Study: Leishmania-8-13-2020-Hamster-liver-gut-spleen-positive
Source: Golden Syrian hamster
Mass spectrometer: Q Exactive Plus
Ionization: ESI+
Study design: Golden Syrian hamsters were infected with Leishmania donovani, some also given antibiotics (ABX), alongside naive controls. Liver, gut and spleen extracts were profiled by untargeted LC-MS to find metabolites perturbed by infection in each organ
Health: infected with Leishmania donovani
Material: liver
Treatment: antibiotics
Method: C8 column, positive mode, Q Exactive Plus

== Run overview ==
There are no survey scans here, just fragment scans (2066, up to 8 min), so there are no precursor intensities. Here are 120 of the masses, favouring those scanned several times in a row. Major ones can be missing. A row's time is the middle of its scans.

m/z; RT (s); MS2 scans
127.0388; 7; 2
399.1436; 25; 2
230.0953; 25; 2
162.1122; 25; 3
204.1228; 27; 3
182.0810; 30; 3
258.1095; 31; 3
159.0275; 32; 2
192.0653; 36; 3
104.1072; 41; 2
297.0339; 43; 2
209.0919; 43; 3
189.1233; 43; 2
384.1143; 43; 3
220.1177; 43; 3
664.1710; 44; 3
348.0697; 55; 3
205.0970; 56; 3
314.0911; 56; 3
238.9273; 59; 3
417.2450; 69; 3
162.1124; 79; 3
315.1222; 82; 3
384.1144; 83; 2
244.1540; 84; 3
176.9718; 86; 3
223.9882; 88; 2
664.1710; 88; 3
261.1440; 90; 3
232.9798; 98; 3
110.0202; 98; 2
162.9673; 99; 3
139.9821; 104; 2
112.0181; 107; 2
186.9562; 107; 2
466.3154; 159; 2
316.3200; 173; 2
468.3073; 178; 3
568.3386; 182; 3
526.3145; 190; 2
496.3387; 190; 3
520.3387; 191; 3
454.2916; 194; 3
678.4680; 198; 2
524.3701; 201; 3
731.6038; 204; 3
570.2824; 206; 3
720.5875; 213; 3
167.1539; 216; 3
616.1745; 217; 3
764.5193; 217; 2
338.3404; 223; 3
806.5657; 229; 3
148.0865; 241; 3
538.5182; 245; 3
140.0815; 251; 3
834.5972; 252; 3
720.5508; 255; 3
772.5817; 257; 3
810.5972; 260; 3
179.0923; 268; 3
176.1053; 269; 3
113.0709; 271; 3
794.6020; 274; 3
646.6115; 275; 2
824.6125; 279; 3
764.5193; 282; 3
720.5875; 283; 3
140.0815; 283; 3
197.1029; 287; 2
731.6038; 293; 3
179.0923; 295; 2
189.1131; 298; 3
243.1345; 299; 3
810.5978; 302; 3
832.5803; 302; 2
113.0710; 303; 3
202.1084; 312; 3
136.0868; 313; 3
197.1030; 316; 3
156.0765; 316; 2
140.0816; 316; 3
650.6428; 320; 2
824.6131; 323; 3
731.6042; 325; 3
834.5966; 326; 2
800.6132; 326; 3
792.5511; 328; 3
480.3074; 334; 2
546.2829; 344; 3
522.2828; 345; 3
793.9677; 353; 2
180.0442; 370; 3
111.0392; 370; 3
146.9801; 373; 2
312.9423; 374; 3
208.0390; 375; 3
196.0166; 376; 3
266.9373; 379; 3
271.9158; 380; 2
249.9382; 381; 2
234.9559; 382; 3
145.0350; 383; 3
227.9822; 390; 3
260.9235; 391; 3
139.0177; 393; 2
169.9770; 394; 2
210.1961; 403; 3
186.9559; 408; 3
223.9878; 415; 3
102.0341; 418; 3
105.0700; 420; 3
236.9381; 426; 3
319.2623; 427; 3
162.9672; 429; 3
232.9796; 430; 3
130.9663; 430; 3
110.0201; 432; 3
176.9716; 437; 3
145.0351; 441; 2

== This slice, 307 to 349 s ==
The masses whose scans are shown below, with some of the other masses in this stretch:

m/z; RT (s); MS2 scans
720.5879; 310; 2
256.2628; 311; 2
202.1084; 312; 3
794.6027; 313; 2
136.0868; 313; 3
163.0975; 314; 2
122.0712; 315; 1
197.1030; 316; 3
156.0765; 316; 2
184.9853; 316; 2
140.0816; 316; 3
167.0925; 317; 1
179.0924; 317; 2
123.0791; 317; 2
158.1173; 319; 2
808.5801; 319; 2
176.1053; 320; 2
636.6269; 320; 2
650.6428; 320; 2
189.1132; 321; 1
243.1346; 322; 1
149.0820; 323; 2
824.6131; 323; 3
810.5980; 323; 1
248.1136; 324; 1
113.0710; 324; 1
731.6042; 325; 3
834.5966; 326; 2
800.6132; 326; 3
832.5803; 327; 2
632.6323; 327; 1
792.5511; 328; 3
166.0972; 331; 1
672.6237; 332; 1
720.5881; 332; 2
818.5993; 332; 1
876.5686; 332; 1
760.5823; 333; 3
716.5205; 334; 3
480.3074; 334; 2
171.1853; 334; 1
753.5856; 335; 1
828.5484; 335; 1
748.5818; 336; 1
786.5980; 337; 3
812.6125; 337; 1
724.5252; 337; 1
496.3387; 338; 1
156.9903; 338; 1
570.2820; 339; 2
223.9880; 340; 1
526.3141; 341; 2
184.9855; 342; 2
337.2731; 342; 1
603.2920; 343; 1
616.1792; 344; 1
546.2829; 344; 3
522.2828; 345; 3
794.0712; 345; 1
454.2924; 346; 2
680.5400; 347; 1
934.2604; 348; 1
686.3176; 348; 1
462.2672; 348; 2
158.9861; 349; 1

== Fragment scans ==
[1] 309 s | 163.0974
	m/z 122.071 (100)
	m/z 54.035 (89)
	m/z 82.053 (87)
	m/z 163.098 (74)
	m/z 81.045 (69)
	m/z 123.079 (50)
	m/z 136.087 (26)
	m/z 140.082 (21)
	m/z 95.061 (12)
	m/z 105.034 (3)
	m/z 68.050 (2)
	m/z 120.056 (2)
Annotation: Ion formula C8H11N4+; adduct and structure open.
Peak assignments:
  54.035 C3H4N+
  81.045 C4H5N2+ loss of C4H6N2
  95.061 C5H7N2+ loss of C3H4N2
  122.071 C6H8N3+ loss of C2H3N
  123.079 C6H9N3+•
  136.087 C7H10N3+ loss of HCN
  163.098 precursor

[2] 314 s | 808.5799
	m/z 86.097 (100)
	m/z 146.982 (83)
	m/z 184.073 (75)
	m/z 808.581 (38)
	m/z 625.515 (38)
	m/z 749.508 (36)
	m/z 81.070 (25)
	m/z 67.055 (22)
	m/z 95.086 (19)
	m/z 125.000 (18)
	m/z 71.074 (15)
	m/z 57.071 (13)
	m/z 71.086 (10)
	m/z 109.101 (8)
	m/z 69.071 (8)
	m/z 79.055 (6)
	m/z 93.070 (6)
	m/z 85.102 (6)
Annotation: Best ion formula, uncertain: C44H84NNaO8P+.
Peak assignments:
  57.071 C4H9+
  67.055 C5H7+
  69.071 C5H9+
  71.086 C5H11+
  79.055 C6H7+
  81.070 C6H9+
  85.102 C6H13+
  86.097 C5H12N+
  93.070 C7H9+
  95.086 C7H11+
  109.101 C8H13+
  146.982 C2H5NaO4P+
  749.508 C41H75NaO8P+ loss of C3H9N
  808.581 precursor

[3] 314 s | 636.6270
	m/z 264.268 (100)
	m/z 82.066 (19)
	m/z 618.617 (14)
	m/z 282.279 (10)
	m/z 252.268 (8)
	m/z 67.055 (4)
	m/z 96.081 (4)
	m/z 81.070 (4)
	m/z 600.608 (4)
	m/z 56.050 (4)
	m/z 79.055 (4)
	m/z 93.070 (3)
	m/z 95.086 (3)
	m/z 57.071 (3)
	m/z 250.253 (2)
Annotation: Fragments are those of a ceramide. Mass fits Cer 18:1;O2/23:0, C41H81NO3, as [M+H]+.
Peak assignments:
  67.055 C5H7+
  81.070 C6H9+
  82.066 C5H8N+
  96.081 C6H10N+
  252.268 C17H34N+
  264.268 C18H34N+
  282.279 C18H36NO+

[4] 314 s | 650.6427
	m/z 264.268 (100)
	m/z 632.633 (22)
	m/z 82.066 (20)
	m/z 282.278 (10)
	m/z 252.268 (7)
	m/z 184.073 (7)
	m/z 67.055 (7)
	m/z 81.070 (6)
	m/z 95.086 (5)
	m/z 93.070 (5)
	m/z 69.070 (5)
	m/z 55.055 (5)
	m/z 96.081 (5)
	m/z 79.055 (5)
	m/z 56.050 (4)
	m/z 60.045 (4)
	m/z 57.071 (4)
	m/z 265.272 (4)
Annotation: Level 3: Cer 18:1;O2/24:0 | C42H83NO3 | [M+H]+.
Peak assignments:
  55.055 C4H7+
  56.050 C3H6N+
  60.045 C2H6NO+
  67.055 C5H7+
  69.070 C5H9+
  79.055 C6H7+
  81.070 C6H9+
  82.066 C5H8N+
  93.070 C7H9+
  95.086 C7H11+
  96.081 C6H10N+
  264.268 C18H34N+
  632.633 C42H82NO2+ loss of H2O

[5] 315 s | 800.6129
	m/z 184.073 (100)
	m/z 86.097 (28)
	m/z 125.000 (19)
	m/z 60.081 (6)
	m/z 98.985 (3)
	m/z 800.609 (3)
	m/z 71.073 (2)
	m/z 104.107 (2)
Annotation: Ion formula C45H87NO8P+; adduct and structure open. Class: Glycerophospholipids.
Peak assignments:
  60.081 C3H10N+
  86.097 C5H12N+
  125.000 C2H6O4P+
  184.073 C5H15NO4P+
  800.609 precursor

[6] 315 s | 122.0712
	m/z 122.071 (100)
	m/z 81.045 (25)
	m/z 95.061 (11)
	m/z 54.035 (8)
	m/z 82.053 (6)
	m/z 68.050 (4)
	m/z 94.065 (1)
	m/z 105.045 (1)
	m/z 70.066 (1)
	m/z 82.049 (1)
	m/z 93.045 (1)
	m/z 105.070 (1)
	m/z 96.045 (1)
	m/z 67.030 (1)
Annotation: Ion formula C6H8N3+; adduct and structure open.
Peak assignments:
  54.035 C3H4N+ loss of C3H4N2
  68.050 C4H6N+ loss of C2H2N2
  81.045 C4H5N2+ loss of C2H3N
  95.061 C5H7N2+ loss of HCN
  105.045 C6H5N2+ loss of NH3
  122.071 precursor

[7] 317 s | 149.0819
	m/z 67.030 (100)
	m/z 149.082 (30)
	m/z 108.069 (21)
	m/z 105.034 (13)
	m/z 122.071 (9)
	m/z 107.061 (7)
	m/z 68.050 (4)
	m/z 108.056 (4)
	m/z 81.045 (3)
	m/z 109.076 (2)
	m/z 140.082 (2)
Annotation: Ion formula C7H9N4+; adduct and structure open.
Peak assignments:
  67.030 C3H3N2+ loss of C4H6N2
  107.061 C6H7N2+ loss of CH2N2
  108.069 C6H8N2+•
  122.071 C6H8N3+ loss of HCN
  149.082 precursor

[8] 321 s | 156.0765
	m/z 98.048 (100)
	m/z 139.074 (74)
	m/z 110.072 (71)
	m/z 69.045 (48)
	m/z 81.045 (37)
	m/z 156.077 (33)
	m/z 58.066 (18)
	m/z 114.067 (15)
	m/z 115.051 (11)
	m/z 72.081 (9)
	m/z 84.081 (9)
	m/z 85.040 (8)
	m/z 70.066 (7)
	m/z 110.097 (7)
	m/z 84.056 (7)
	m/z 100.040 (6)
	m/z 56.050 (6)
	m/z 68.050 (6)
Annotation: Likely formula C6H9N3O2 ([M+H]+, ion C6H10N3O2+).
Peak assignments:
  56.050 C3H6N+
  58.066 C3H8N+ loss of C3H2N2O2
  68.050 C4H6N+ loss of C2H4N2O2
  69.045 C3H5N2+ loss of C3H5NO2
  70.066 C4H8N+ loss of C2H2N2O2
  72.081 C4H10N+ loss of C2N2O2
  81.045 C4H5N2+ loss of C2H5NO2
  84.056 C3H6N3+ loss of C3H4O2
  84.081 C5H10N+ loss of CN2O2
  85.040 C3H5N2O+ loss of C3H5NO
  100.040 C4H6NO2+ loss of C2H4N2
  110.072 C5H8N3+ loss of CH2O2
  114.067 C4H8N3O+ loss of C2H2O
  115.051 C4H7N2O2+ loss of C2H3N
  139.074 C6H9N3O+•
  156.077 precursor
Structure candidates for C6H9N3O2 [M+H]+, most likely first:
  histidine, NC(Cc1c[nH]cn1)C(=O)O (0.35)
  other (0.65)

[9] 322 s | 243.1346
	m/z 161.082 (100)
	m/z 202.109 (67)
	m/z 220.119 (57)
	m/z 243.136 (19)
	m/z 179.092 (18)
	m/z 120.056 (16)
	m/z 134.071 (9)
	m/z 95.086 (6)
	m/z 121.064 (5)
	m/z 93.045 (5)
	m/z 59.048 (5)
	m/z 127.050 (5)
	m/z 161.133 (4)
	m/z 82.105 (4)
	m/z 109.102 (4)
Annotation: Ion formula C12H15N6+; adduct and structure open. Another ion of the same compound would help confirm this.
Peak assignments:
  93.045 C5H5N2+
  95.086 C7H11+
  120.056 C6H6N3+
  134.071 C7H8N3+
  161.082 C8H9N4+ loss of C4H6N2
  202.109 C10H12N5+ loss of C2H3N
  243.136 precursor

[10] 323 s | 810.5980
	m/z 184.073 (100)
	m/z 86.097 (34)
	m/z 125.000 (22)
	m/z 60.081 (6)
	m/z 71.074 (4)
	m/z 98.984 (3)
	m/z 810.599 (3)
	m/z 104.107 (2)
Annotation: [M+H]+ of PC 38:4, C46H84NO8P (rule-based lipid annotation). Only the total of carbons and double bonds is known.
Peak assignments:
  60.081 C3H10N+
  86.097 C5H12N+
  125.000 C2H6O4P+
  184.073 C5H15NO4P+
  810.599 precursor

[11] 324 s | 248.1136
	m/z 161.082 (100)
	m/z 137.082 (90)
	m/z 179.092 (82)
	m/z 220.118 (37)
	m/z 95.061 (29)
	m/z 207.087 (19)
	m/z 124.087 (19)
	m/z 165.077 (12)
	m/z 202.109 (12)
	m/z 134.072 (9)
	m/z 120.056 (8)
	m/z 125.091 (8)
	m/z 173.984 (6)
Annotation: Best ion formula, uncertain: C11H14N5O2+.
Peak assignments:
  95.061 C5H7N2+
  120.056 C6H6N3+
  124.087 C6H10N3+
  134.072 C7H8N3+
  137.082 C6H9N4+
  161.082 C8H9N4+ loss of C3H5NO2
  165.077 C7H9N4O+ loss of C4H5NO
  179.092 C8H11N4O+ loss of C3H3NO
  202.109 C10H12N5+ loss of CH2O2
  207.087 C9H11N4O2+ loss of C2H3N

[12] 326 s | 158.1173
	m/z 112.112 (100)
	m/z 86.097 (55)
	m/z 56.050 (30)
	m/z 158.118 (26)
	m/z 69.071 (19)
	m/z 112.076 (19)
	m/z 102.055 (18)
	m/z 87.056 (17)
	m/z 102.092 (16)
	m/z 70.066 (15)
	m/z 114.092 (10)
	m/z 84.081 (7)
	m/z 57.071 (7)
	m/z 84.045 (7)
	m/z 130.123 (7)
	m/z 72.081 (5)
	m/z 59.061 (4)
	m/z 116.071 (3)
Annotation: Likely formula C8H15NO2 ([M+H]+, ion C8H16NO2+).
Peak assignments:
  56.050 C3H6N+
  57.071 C4H9+
  69.071 C5H9+ loss of C3H7NO2
  70.066 C4H8N+ loss of C4H8O2
  72.081 C4H10N+ loss of C4H6O2
  84.045 C4H6NO+ loss of C4H10O
  84.081 C5H10N+ loss of C3H6O2
  86.097 C5H12N+ loss of C3H4O2
  102.055 C4H8NO2+ loss of C4H8
  102.092 C5H12NO+ loss of C3H4O
  112.076 C6H10NO+ loss of C2H6O
  112.112 C7H14N+ loss of CH2O2
  114.092 C6H12NO+ loss of C2H4O
  130.123 C7H16NO+ loss of CO
  158.118 precursor
Structure candidates for C8H15NO2 [M+H]+, most likely first:
  2-(ethenylamino)-4-methylpentanoic acid, C=CNC(CC(C)C)C(=O)O (0.13)
  2-methyl-4-(2-methylpropyl)-1,3-oxazolidin-5-one, CC(C)CC1NC(C)OC1=O (0.04)
  other (0.83)

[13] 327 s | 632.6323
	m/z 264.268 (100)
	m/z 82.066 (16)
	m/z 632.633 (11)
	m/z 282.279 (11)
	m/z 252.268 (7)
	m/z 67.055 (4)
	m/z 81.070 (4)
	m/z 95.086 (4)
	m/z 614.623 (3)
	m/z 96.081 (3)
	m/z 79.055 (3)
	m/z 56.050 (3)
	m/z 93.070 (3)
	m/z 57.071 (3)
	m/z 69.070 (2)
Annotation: Cer 18:1;O2/24:0, C42H83NO3, [M+H-H2O]+; ceramide by its class-specific fragments.
Peak assignments:
  67.055 C5H7+
  81.070 C6H9+
  82.066 C5H8N+
  252.268 C17H34N+
  264.268 C18H34N+
  282.279 C18H36NO+
  632.633 precursor

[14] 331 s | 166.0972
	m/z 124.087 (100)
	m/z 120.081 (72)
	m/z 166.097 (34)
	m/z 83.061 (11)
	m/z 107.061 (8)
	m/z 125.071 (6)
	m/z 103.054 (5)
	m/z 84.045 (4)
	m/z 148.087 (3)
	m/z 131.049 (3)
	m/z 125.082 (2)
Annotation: Likely formula C8H11N3O ([M+H]+, ion C8H12N3O+).
Peak assignments:
  83.061 C4H7N2+ loss of C4H5NO
  84.045 C4H6NO+ loss of C4H6N2
  107.061 C6H7N2+ loss of C2H5NO
  124.087 C6H10N3+ loss of C2H2O
  125.071 C6H9N2O+ loss of C2H3N
  166.097 precursor
Structure candidates for C8H11N3O [M+H]+, most likely first:
  N-(4,6-dimethylpyrimidin-2-yl)acetamide, CC(=O)Nc1nc(C)cc(C)n1 (0.10)
  other (0.90)

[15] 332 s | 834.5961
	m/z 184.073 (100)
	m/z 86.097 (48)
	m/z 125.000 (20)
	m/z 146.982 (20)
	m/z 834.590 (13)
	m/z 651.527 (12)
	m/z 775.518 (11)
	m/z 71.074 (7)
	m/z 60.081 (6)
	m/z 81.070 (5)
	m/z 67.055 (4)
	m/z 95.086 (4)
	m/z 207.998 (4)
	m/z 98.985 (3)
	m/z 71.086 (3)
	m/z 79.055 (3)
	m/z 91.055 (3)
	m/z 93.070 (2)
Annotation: [M+H]+ of PC 40:6, C48H84NO8P.
Peak assignments:
  60.081 C3H10N+
  67.055 C5H7+
  81.070 C6H9+
  86.097 C5H12N+
  125.000 C2H6O4P+
  184.073 C5H15NO4P+

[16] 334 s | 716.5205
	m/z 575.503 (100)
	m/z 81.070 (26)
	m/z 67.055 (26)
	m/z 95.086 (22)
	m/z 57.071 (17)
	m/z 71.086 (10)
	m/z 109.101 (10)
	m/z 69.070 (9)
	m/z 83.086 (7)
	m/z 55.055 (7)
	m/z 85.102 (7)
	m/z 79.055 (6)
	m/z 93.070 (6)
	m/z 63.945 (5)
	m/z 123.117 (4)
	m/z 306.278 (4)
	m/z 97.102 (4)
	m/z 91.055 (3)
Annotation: Lipid: PE 34:2 (C39H74NO8P, [M+H]+).
Peak assignments:
  55.055 C4H7+
  57.071 C4H9+
  67.055 C5H7+
  69.070 C5H9+
  71.086 C5H11+
  79.055 C6H7+
  81.070 C6H9+
  83.086 C6H11+
  85.102 C6H13+
  93.070 C7H9+
  95.086 C7H11+
  109.101 C8H13+
  575.503 C37H67O4+

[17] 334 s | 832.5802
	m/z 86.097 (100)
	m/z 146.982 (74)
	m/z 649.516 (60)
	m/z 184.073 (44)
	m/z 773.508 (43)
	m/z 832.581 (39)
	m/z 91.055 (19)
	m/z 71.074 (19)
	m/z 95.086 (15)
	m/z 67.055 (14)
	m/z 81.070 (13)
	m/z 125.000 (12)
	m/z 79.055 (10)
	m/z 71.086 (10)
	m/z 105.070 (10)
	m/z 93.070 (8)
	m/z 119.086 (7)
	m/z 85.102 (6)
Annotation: Comes out with scan 10, and together they fit one molecule, C46H84NO8P, as [M+H]+ there and [M+Na]+ here. The ion is then C46H84NNaO8P+.
Peak assignments:
  67.055 C5H7+
  71.086 C5H11+
  79.055 C6H7+
  81.070 C6H9+
  85.102 C6H13+
  86.097 C5H12N+
  91.055 C7H7+
  93.070 C7H9+
  95.086 C7H11+
  105.070 C8H9+
  119.086 C9H11+
  146.982 C2H5NaO4P+
  773.508 C43H75NaO8P+ loss of C3H9N
  832.581 precursor

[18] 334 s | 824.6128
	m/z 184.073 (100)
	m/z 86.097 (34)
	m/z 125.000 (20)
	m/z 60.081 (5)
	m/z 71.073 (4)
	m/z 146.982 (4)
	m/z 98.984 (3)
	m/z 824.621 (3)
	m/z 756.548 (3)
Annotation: Likely formula C47H86NO8P ([M+H]+, ion C47H87NO8P+). Class: Glycerophospholipids.
Peak assignments:
  60.081 C3H10N+
  86.097 C5H12N+
  125.000 C2H6O4P+
  184.073 C5H15NO4P+
  824.621 precursor

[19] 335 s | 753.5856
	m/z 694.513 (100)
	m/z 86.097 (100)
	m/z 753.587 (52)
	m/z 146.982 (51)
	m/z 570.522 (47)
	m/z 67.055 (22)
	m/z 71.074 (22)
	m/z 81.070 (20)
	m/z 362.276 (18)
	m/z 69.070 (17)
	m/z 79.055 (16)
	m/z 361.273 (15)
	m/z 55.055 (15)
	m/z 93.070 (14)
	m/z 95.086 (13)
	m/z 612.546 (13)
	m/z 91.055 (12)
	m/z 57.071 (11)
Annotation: Ion formula C41H83N2NaO6P+; adduct and structure open. Class: Sphingolipids.
Peak assignments:
  55.055 C4H7+
  57.071 C4H9+
  67.055 C5H7+
  69.070 C5H9+
  79.055 C6H7+
  81.070 C6H9+
  86.097 C5H12N+
  91.055 C7H7+
  93.070 C7H9+
  95.086 C7H11+
  146.982 C2H5NaO4P+
  570.522 C36H69NNaO2+
  612.546 C35H76NNaO3P+
  694.513 C38H74NNaO6P+ loss of C3H9N
  753.587 precursor

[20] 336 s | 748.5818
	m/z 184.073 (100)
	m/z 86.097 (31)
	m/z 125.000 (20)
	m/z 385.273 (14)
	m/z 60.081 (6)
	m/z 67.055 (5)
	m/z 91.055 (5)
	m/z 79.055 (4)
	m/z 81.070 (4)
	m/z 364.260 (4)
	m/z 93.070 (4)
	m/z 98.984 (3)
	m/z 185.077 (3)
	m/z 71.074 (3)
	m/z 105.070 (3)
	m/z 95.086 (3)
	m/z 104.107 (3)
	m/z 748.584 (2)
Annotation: Lipid: PC 33:0 (C41H82NO8P, [M+H]+).
Peak assignments:
  60.081 C3H10N+
  67.055 C5H7+
  79.055 C6H7+
  86.097 C5H12N+
  91.055 C7H7+
  125.000 C2H6O4P+
  184.073 C5H15NO4P+
  748.584 precursor

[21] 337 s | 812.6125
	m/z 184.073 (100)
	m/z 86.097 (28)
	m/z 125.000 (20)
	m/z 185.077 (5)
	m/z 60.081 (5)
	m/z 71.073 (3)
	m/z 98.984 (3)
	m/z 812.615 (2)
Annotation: Lipid: PC 38:3 (C46H86NO8P, [M+H]+). Only the total of carbons and double bonds is known.
Peak assignments:
  60.081 C3H10N+
  86.097 C5H12N+
  125.000 C2H6O4P+
  184.073 C5H15NO4P+
  812.615 precursor

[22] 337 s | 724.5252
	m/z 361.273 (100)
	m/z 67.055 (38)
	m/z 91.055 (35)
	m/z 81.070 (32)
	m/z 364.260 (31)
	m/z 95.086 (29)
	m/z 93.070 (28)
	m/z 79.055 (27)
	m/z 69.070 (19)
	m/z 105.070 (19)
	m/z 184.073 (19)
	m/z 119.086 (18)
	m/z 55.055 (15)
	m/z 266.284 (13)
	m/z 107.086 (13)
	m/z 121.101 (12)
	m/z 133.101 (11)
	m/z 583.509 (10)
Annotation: Ion formula C41H75NO7P+; adduct and structure open. Class: Glycerophospholipids.
Peak assignments:
  55.055 C4H7+
  67.055 C5H7+
  69.070 C5H9+
  79.055 C6H7+
  81.070 C6H9+
  91.055 C7H7+
  93.070 C7H9+
  95.086 C7H11+
  105.070 C8H9+
  107.086 C8H11+
  119.086 C9H11+
  121.101 C9H13+
  133.101 C10H13+
  184.073 C5H15NO4P+
  361.273 C23H37O3+
  364.260 C22H36O4+•
  583.509 C39H67O3+

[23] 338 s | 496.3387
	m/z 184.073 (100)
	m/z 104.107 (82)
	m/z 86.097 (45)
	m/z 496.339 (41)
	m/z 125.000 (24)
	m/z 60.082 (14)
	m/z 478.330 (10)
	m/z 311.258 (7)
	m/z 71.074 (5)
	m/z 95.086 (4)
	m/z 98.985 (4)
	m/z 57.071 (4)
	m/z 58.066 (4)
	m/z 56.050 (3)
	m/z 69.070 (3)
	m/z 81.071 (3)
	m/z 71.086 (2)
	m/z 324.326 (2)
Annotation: LPC 16:0, C24H50NO7P, [M+H]+; lysophosphatidylcholine by its class-specific fragments.
Peak assignments:
  60.082 C3H10N+
  86.097 C5H12N+
  95.086 C7H11+
  104.107 C5H14NO+
  125.000 C2H6O4P+
  184.073 C5H15NO4P+
  311.258 C19H35O3+
  478.330 C24H49NO6P+ loss of H2O
  496.339 precursor

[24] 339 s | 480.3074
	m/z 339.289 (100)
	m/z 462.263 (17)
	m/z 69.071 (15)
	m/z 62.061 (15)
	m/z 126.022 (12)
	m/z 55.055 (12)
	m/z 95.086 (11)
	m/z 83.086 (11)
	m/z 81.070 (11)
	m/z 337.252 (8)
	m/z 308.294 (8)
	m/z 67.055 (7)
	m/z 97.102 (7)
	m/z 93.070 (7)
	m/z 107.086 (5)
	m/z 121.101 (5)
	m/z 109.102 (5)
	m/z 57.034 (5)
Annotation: LPE 18:1, C23H46NO7P, [M+H]+; lysophosphatidylethanolamine by its class-specific fragments.
Peak assignments:
  55.055 C4H7+
  57.034 C3H5O+
  62.061 C2H8NO+
  67.055 C5H7+
  69.071 C5H9+
  81.070 C6H9+
  83.086 C6H11+
  93.070 C7H9+
  95.086 C7H11+
  97.102 C7H13+
  107.086 C8H11+
  109.102 C8H13+
  121.101 C9H13+
  337.252 C17H38O4P+
  339.289 C21H39O3+

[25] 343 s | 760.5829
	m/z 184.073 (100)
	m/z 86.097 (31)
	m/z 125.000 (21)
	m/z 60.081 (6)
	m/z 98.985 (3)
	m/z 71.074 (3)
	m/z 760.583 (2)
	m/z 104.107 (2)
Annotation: PC 34:1, C42H82NO8P, [M+H]+; phosphatidylcholine by its class-specific fragments.
Peak assignments:
  60.081 C3H10N+
  86.097 C5H12N+
  125.000 C2H6O4P+
  184.073 C5H15NO4P+
  760.583 precursor

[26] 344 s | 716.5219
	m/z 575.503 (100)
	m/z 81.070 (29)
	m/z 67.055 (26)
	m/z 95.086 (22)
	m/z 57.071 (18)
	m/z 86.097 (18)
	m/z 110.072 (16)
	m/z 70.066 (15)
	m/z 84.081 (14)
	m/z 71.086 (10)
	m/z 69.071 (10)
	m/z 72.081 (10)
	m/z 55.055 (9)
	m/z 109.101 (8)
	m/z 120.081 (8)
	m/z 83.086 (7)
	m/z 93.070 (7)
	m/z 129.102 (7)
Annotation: phosphatidylethanolamine; PE 34:2; C39H74NO8P; [M+H]+.
Peak assignments:
  55.055 C4H7+
  57.071 C4H9+
  67.055 C5H7+
  69.071 C5H9+
  70.066 C4H8N+
  71.086 C5H11+
  72.081 C4H10N+
  81.070 C6H9+
  83.086 C6H11+
  84.081 C5H10N+
  93.070 C7H9+
  95.086 C7H11+
  109.101 C8H13+
  120.081 C8H10N+
  575.503 C37H67O4+

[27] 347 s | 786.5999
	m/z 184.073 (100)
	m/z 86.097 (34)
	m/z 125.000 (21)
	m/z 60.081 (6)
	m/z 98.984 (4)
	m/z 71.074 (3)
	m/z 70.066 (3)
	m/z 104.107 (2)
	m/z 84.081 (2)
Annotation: Fragments are those of a phosphatidylcholine. Mass fits PC 36:2, C44H84NO8P, as [M+H]+. Sum composition; the individual chains are not resolved.
Peak assignments:
  60.081 C3H10N+
  86.097 C5H12N+
  125.000 C2H6O4P+
  184.073 C5H15NO4P+

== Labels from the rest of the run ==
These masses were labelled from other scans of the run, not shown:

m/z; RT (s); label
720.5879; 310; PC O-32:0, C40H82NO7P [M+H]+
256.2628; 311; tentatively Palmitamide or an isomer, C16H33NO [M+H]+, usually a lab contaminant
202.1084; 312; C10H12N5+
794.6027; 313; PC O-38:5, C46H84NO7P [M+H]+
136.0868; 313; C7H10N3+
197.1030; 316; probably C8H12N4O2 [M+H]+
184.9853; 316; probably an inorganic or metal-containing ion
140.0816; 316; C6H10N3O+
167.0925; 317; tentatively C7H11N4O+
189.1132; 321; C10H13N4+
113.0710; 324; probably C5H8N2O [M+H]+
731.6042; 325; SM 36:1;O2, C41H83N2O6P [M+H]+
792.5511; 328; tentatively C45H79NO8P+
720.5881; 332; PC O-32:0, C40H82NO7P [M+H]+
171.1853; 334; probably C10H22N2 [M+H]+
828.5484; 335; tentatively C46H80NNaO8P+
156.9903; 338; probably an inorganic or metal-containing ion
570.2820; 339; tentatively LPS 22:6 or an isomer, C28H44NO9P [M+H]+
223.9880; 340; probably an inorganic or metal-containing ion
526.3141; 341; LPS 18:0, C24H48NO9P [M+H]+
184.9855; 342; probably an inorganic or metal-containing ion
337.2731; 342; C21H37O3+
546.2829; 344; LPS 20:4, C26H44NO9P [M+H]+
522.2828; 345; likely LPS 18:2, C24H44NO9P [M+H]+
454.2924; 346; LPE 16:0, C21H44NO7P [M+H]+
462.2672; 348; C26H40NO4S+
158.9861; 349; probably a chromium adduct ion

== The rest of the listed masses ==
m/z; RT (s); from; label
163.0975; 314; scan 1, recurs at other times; C8H11N4+ (perhaps background, or a peak's tail)
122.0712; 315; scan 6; C6H8N3+
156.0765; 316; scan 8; probably C6H9N3O2 [M+H]+
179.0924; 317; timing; probably [M+H-H2O]+ of the molecule that gives 197.1030 (C8H12N4O2)
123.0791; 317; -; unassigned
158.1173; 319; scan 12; probably C8H15NO2 [M+H]+
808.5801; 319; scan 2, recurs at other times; tentatively C44H84NNaO8P+ (perhaps background, or a peak's tail)
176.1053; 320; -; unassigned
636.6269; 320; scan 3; Cer 18:1;O2/23:0, C41H81NO3 [M+H]+
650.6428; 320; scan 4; Cer 18:1;O2/24:0, C42H83NO3 [M+H]+
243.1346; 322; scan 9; probably C12H15N6+
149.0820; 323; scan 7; C7H9N4+
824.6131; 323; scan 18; probably C47H86NO8P [M+H]+
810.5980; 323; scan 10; PC 38:4, C46H84NO8P [M+H]+
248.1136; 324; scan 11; tentatively C11H14N5O2+
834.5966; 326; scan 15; PC 40:6, C48H84NO8P [M+H]+
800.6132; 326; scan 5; C45H87NO8P+
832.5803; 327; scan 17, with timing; probably [M+Na]+ of the molecule that gives 810.5980 (PC 38:4)
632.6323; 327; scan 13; Cer 18:1;O2/24:0, C42H83NO3 [M+H-H2O]+
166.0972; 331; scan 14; probably C8H11N3O [M+H]+
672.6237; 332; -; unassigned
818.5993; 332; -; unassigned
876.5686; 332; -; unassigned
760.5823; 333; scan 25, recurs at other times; PC 34:1, C42H82NO8P [M+H]+ (perhaps background, or a peak's tail)
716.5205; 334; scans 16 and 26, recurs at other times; PE 34:2, C39H74NO8P [M+H]+ (perhaps background, or a peak's tail)
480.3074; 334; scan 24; LPE 18:1, C23H46NO7P [M+H]+
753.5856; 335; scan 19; C41H83N2NaO6P+
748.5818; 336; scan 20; PC 33:0, C41H82NO8P [M+H]+
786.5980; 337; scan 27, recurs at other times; PC 36:2, C44H84NO8P [M+H]+ (perhaps background, or a peak's tail)
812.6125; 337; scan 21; PC 38:3, C46H86NO8P [M+H]+
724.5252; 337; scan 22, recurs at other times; C41H75NO7P+ (perhaps background, or a peak's tail)
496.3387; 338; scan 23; LPC 16:0, C24H50NO7P [M+H]+
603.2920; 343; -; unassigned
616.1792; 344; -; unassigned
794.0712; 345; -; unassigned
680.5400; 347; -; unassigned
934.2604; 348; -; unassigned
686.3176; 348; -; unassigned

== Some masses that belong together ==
- At 316 s, 2 masses probably come from one molecule, C8H12N4O2: 197.1030 [M+H]+ and 179.0924 [M+H-H2O]+.
- At 323 s, 2 masses probably come from one molecule, PC 38:4 (C46H84NO8P): 810.5980 [M+H]+ and 832.5803 [M+Na]+.